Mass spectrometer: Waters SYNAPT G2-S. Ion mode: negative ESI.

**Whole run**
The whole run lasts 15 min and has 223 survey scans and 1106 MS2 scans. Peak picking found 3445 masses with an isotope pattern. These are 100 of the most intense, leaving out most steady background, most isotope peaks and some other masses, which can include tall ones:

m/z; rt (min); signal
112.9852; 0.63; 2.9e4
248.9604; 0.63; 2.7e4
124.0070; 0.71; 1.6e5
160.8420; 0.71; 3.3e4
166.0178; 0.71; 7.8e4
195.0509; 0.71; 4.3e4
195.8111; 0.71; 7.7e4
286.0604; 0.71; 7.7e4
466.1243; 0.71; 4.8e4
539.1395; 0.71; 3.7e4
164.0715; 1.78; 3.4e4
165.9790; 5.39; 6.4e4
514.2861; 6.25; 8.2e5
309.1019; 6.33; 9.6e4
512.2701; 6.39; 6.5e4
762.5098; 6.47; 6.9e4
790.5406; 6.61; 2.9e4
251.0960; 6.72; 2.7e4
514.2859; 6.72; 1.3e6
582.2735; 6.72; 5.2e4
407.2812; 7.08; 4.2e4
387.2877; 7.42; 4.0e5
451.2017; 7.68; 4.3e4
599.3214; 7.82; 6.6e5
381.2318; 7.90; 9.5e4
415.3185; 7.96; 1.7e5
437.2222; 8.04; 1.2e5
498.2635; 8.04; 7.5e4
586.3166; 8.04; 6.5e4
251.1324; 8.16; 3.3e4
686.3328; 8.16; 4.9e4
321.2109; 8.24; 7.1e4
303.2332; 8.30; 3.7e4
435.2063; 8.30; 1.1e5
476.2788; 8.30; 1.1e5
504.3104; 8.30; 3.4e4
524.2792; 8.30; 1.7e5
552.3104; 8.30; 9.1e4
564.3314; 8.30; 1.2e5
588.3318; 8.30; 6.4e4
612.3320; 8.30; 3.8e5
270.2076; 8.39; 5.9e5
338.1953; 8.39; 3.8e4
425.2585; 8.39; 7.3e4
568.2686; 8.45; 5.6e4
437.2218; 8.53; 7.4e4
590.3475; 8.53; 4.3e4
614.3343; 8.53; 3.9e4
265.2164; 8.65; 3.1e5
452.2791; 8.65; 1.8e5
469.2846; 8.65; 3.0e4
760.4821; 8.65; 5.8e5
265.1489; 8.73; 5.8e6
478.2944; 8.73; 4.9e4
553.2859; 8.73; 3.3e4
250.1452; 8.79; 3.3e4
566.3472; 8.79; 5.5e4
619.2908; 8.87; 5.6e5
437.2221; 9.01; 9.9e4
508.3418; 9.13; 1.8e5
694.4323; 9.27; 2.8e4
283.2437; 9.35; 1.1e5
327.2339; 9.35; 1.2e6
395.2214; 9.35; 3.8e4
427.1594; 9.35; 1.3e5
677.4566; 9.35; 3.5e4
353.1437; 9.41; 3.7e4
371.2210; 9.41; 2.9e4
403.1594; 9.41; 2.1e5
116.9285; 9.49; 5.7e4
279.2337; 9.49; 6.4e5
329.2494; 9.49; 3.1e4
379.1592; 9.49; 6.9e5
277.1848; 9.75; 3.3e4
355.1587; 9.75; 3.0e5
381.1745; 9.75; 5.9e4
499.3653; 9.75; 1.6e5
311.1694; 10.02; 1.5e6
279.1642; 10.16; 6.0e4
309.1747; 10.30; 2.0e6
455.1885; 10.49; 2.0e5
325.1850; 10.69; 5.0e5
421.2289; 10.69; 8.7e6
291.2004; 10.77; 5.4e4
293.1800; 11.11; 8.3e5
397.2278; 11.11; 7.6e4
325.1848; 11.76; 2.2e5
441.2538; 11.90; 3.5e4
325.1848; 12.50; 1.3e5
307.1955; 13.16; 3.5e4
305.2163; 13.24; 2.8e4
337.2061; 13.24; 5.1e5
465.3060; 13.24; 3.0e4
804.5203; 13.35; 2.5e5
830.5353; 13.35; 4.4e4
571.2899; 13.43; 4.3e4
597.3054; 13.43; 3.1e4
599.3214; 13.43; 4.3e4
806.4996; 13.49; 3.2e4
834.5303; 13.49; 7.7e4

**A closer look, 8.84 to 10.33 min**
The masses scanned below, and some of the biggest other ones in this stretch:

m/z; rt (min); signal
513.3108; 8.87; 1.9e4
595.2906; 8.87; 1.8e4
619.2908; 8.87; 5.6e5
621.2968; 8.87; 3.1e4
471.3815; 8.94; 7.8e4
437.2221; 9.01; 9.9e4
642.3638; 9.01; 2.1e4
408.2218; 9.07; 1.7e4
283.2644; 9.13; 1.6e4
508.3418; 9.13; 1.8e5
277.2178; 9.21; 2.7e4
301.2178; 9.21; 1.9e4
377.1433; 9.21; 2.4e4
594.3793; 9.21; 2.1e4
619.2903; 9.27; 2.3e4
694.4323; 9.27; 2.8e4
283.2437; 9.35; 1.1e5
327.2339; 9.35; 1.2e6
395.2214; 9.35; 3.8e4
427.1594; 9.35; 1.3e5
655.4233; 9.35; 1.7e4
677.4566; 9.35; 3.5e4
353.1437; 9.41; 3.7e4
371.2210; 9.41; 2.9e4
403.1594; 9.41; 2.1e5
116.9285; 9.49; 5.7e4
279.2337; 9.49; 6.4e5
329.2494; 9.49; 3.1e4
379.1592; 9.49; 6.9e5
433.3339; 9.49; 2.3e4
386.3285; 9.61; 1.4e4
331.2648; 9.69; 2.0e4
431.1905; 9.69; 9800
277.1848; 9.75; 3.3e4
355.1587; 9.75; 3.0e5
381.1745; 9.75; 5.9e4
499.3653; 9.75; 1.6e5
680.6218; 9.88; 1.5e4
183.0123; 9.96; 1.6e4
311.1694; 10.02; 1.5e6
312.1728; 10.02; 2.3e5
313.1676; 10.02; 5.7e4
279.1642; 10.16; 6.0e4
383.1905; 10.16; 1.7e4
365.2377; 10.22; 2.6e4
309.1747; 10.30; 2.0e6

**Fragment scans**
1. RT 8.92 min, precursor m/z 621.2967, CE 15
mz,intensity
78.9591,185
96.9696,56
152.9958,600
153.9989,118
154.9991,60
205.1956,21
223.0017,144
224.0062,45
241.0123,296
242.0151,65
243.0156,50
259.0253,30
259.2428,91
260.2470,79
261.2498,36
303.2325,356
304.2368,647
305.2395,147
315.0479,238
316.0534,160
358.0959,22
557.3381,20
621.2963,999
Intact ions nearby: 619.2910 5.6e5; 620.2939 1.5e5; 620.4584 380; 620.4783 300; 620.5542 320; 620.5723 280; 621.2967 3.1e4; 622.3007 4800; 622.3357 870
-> Ion formula probably C29H48O12P-. Confidence 0.85. Class: Glycerophospholipids. The selected precursor is its M+2 isotope peak.

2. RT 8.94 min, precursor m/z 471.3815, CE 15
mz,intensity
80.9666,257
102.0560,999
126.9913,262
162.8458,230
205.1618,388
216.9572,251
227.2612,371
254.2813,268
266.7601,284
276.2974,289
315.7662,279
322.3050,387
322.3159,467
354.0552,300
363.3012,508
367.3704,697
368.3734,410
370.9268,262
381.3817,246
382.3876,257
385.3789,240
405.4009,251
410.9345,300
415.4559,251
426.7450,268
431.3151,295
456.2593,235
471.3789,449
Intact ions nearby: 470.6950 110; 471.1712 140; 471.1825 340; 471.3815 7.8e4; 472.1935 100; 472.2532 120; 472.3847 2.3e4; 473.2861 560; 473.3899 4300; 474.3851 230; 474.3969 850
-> Ion formula probably C26H51N2O5-. Some main peaks are unassigned, so the spectrum may be mixed.

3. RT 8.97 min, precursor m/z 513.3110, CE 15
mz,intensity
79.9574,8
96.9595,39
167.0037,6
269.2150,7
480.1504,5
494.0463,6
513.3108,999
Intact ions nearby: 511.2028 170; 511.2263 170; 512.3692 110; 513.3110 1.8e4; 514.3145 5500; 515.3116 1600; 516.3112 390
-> Formula candidates: C24H49O9S- 0.09.

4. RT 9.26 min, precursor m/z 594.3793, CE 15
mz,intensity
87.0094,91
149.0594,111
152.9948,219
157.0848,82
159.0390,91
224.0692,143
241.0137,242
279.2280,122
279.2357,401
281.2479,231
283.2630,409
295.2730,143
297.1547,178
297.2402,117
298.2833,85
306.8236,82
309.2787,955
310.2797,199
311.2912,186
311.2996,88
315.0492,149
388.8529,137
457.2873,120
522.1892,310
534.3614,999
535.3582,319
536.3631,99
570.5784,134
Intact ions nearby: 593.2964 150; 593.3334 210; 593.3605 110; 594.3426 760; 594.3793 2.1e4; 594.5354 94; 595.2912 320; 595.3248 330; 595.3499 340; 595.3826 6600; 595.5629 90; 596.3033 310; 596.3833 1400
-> Unassigned.

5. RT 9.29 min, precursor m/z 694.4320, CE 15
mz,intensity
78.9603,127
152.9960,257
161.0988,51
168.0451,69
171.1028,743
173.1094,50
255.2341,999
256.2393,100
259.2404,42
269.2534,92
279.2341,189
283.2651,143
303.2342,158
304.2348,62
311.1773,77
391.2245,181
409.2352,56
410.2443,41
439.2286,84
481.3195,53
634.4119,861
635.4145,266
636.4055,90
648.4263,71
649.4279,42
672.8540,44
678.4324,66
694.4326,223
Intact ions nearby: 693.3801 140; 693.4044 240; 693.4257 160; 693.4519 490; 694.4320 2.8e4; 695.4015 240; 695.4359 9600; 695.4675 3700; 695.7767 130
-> Ion formula probably C34H65NO11P-. Confidence 0.82. Class: Glycerophospholipids.
Peak formulas, by exact mass: 152.9960 C3H6O5P-; 168.0451 C11H6NO-; 171.1028 C9H15O3-; 255.2341 C16H31O2-; 279.2341 C18H31O2-; 283.2651 C18H35O2-; 303.2342 C20H31O2-; 311.1773 C17H28O3P-; 391.2245 C19H36O6P-; 409.2352 C19H38O7P-; 481.3195 C27H45O7-; 634.4119 C32H61NO9P- (C2H4O2 lost); 648.4263 C33H63NO9P- (CH2O2 lost); 694.4326 C34H65NO11P- (precursor)

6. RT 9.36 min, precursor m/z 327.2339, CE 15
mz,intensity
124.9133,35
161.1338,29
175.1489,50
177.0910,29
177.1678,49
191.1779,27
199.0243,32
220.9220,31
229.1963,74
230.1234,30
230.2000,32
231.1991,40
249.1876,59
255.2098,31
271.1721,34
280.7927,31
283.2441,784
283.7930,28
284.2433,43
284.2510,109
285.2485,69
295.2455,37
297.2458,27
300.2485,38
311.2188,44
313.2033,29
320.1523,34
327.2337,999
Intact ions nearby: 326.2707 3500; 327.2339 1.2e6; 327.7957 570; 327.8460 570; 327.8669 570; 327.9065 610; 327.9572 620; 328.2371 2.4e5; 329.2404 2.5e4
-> Ion C22H31O2-, likely [M-H]- of C22H32O2; structure open. Confidence 0.90. Class: Fatty Acyls.
Peak formulas, by exact mass: 175.1489 C13H19-; 229.1963 C17H25- (C5H6O2 lost); 283.2441 C21H31- (CO2 lost); 327.2337 C22H31O2- (precursor)

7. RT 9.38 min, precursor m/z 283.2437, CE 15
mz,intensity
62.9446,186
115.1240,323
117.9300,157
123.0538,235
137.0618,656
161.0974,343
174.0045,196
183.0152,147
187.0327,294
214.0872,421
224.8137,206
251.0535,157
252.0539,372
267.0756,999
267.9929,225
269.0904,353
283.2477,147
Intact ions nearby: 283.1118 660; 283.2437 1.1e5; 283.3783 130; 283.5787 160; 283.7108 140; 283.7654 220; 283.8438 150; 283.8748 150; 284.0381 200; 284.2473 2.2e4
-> Comes out with scan 6, whose fragments include this mass, so it may be a piece formed before the scan. Without that clue: Ion formula probably C21H31-. Another ion of the same compound would help confirm this. Some main peaks are unassigned, so the spectrum may be mixed.

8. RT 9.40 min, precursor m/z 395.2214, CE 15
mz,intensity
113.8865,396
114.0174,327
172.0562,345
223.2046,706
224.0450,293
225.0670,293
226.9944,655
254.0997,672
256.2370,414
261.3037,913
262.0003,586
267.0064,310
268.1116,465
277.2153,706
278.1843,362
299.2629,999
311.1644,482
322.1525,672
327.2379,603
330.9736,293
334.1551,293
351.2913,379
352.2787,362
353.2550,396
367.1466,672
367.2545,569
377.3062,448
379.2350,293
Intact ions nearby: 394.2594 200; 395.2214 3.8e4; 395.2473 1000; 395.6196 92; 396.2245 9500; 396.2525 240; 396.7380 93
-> Appears at about the same time as scan 6, and together they fit one molecule, C22H32O2, as [M-H]- there and [M-H+HCOONa]- here. The ion is then C23H32NaO4-.

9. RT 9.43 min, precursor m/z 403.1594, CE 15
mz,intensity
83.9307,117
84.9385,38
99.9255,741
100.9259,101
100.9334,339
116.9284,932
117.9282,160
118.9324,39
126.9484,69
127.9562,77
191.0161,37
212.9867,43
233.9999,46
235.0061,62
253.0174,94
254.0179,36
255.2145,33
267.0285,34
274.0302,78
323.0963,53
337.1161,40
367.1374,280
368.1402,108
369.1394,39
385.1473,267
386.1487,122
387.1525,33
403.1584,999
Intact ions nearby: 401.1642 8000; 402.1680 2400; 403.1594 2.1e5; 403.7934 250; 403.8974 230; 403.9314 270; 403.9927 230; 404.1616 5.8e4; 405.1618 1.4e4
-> Reads as iron adduct ion (FeC18H34NO3Cl-). Confidence 0.53.

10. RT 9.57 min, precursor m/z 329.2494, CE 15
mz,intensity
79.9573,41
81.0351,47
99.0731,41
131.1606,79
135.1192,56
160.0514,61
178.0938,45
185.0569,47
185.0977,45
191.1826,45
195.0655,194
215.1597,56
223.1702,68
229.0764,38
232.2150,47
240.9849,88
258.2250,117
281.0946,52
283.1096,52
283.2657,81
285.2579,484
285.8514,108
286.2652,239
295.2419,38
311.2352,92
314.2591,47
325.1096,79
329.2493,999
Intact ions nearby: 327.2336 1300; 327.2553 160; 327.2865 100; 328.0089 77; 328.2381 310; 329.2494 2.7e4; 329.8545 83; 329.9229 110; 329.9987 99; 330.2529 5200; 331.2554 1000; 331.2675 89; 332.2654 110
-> Ion C22H33O2-, likely [M-H]- of C22H34O2; structure open.

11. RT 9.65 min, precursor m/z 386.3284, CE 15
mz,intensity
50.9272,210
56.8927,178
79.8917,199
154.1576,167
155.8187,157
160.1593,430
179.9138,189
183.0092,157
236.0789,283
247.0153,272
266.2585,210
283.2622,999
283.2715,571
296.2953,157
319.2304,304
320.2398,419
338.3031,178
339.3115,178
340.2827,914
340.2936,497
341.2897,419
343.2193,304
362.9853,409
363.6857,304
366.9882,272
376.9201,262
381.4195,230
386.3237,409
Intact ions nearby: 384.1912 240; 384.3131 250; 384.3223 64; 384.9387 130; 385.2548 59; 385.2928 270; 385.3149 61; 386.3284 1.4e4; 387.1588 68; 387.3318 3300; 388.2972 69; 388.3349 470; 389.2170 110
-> Ion formula probably C22H44NO4-. Some main peaks are unassigned, so the spectrum may be mixed.

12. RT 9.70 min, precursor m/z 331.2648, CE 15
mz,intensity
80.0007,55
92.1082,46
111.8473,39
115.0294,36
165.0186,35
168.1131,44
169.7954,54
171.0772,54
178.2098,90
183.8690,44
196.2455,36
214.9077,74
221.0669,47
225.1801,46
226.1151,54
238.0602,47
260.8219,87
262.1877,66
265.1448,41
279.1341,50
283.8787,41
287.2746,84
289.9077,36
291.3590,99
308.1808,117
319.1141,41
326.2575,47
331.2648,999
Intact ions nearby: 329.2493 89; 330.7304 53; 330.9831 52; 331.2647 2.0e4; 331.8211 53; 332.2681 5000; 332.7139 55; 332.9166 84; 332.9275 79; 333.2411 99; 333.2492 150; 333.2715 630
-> Ion formula probably C22H35O2-.

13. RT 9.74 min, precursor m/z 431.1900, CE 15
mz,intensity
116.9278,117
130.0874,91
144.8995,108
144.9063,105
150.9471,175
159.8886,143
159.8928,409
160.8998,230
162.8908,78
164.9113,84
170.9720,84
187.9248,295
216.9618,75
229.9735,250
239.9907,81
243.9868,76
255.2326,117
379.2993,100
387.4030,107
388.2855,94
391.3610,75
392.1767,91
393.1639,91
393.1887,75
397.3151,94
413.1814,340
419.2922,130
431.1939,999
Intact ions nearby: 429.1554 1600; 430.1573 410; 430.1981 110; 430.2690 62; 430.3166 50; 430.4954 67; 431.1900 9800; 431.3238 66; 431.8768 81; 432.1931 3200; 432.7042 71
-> No annotation.

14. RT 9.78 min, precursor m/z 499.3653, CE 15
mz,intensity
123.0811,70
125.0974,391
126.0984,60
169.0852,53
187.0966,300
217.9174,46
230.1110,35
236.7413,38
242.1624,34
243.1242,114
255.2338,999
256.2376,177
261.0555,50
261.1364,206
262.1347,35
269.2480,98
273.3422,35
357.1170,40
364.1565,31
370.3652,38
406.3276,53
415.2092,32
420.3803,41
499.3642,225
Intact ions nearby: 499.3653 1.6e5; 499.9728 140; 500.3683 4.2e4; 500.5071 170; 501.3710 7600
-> Ion formula probably C28H51O7-. Confidence 0.62.
Peak formulas, by exact mass: 123.0811 C8H11O-; 125.0974 C8H13O-; 243.1242 C12H19O5-; 255.2338 C16H31O2-; 269.2480 C17H33O2-; 499.3642 C28H51O7- (precursor)

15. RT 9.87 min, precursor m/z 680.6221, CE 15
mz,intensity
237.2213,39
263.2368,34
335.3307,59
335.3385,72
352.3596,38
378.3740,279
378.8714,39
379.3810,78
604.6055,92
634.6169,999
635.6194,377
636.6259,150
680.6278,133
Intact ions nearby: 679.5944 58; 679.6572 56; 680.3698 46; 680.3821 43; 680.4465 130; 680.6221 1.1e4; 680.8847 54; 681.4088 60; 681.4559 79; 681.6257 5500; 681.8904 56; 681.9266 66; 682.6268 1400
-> Composition C42H82NO5-; not identified further. This scan alone may not settle the call. Confidence 0.97.
Peak formulas, by exact mass: 378.3740 C25H48NO-; 604.6055 C40H78NO2- (C2H4O3 lost); 634.6169 C41H80NO3- (CH2O2 lost); 680.6278 C42H82NO5- (precursor)

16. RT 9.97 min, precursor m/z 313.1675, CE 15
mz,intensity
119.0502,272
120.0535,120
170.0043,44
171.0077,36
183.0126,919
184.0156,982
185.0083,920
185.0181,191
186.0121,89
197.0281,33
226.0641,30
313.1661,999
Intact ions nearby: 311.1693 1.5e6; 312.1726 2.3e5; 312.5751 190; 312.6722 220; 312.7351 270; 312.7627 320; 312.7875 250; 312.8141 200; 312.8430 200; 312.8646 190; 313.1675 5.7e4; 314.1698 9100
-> Ion formula probably C17H27O3S-. The selected precursor is its M+2 isotope peak.

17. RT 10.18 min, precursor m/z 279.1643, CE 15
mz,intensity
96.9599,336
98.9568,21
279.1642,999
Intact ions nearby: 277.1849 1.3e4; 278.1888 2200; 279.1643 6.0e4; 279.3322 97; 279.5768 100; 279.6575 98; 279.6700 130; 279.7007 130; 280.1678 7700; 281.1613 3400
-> Ion formula probably C13H27O4S-. Confidence 0.54.
Chance of each structure for C13H28O4S [M-H]-: tridecyl hydrogen sulfate, CCCCCCCCCCCCCOS(=O)(=O)O 12%; something else 88%
Peak formulas, by exact mass: 96.9599 HO4S-; 279.1642 C13H27O4S- (precursor)

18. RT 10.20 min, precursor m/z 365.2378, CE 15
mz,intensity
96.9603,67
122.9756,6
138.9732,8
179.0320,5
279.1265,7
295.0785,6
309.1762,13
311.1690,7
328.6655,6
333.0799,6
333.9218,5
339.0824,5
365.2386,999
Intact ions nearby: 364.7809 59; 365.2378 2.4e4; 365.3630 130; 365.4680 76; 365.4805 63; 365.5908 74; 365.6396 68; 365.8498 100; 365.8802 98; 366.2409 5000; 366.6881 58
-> Ion formula probably C18H37O5S-. Confidence 0.55.
Peak formulas, by exact mass: 96.9603 HO4S-; 122.9756 C2H3O4S-; 279.1265 C12H23O5S- (C6H14 lost); 365.2386 C18H37O5S- (precursor)

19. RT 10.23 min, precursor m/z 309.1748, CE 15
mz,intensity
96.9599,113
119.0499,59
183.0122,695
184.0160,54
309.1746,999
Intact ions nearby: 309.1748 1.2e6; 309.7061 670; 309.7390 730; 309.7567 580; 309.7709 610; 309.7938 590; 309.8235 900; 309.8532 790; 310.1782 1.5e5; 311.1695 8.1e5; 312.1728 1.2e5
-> Ion formula probably C14H29O5S-.

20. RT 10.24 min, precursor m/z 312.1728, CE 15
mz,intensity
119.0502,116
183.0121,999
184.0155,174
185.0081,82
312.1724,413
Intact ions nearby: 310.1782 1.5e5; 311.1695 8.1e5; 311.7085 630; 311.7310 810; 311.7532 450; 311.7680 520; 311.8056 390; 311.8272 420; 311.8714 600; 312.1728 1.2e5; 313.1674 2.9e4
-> Ion C17H27O3S-, likely [M-H]- of C17H28O3S; structure open. Confidence 0.93. Class: Benzene and substituted derivatives. The selected precursor is its M+1 isotope peak.

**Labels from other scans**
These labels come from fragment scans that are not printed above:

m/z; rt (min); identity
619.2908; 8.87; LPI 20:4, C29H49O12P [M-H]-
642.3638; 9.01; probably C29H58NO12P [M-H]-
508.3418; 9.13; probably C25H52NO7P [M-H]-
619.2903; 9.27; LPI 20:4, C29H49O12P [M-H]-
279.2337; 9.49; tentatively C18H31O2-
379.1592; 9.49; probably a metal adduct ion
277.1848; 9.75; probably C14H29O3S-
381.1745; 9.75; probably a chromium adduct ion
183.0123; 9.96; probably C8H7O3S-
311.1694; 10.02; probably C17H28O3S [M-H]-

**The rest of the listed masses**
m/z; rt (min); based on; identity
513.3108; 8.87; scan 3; unlabelled
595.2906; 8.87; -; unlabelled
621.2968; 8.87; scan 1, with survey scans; probably an isotope peak of 619.2908
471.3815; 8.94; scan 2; tentatively C26H51N2O5- (the spectrum may be mixed)
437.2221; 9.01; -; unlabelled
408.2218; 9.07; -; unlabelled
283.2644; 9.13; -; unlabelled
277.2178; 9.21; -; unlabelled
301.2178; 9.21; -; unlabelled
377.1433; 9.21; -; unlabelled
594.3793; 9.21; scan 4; unlabelled
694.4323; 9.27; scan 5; tentatively C34H65NO11P-
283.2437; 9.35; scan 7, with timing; C21H31-, probably an in-source fragment of the molecule that gives 327.2339 (C22H32O2)
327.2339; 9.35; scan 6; probably C22H32O2 [M-H]-
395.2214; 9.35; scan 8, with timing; probably [M-H+HCOONa]- of the molecule that gives 327.2339 (C22H32O2)
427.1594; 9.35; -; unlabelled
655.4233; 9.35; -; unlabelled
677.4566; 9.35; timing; probably [2M+Na-2H]- of the molecule that gives 327.2339 (C22H32O2)
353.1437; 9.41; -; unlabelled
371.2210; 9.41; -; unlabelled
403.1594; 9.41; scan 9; probably an iron adduct ion
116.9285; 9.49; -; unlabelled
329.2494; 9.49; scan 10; probably C22H34O2 [M-H]-
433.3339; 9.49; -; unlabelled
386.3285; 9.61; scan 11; tentatively C22H44NO4- (the spectrum may be mixed)
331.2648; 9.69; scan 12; tentatively C22H35O2-
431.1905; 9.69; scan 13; unlabelled
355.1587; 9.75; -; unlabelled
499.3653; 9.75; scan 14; tentatively C28H51O7-
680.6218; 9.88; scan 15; probably C42H82NO5-
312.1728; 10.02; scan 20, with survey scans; probably an isotope peak of 311.1694
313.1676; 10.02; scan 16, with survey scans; probably an isotope peak of 311.1694
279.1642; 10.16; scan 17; tentatively C13H27O4S-
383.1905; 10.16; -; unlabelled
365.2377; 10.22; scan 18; tentatively C18H37O5S-
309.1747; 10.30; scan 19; tentatively C14H29O5S-

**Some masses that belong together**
- At 9.35 min, 4 masses probably come from one molecule, C22H32O2: 327.2339 [M-H]-, 395.2214 [M-H+HCOONa]-, 677.4566 [2M+Na-2H]- and 283.2437 fragment.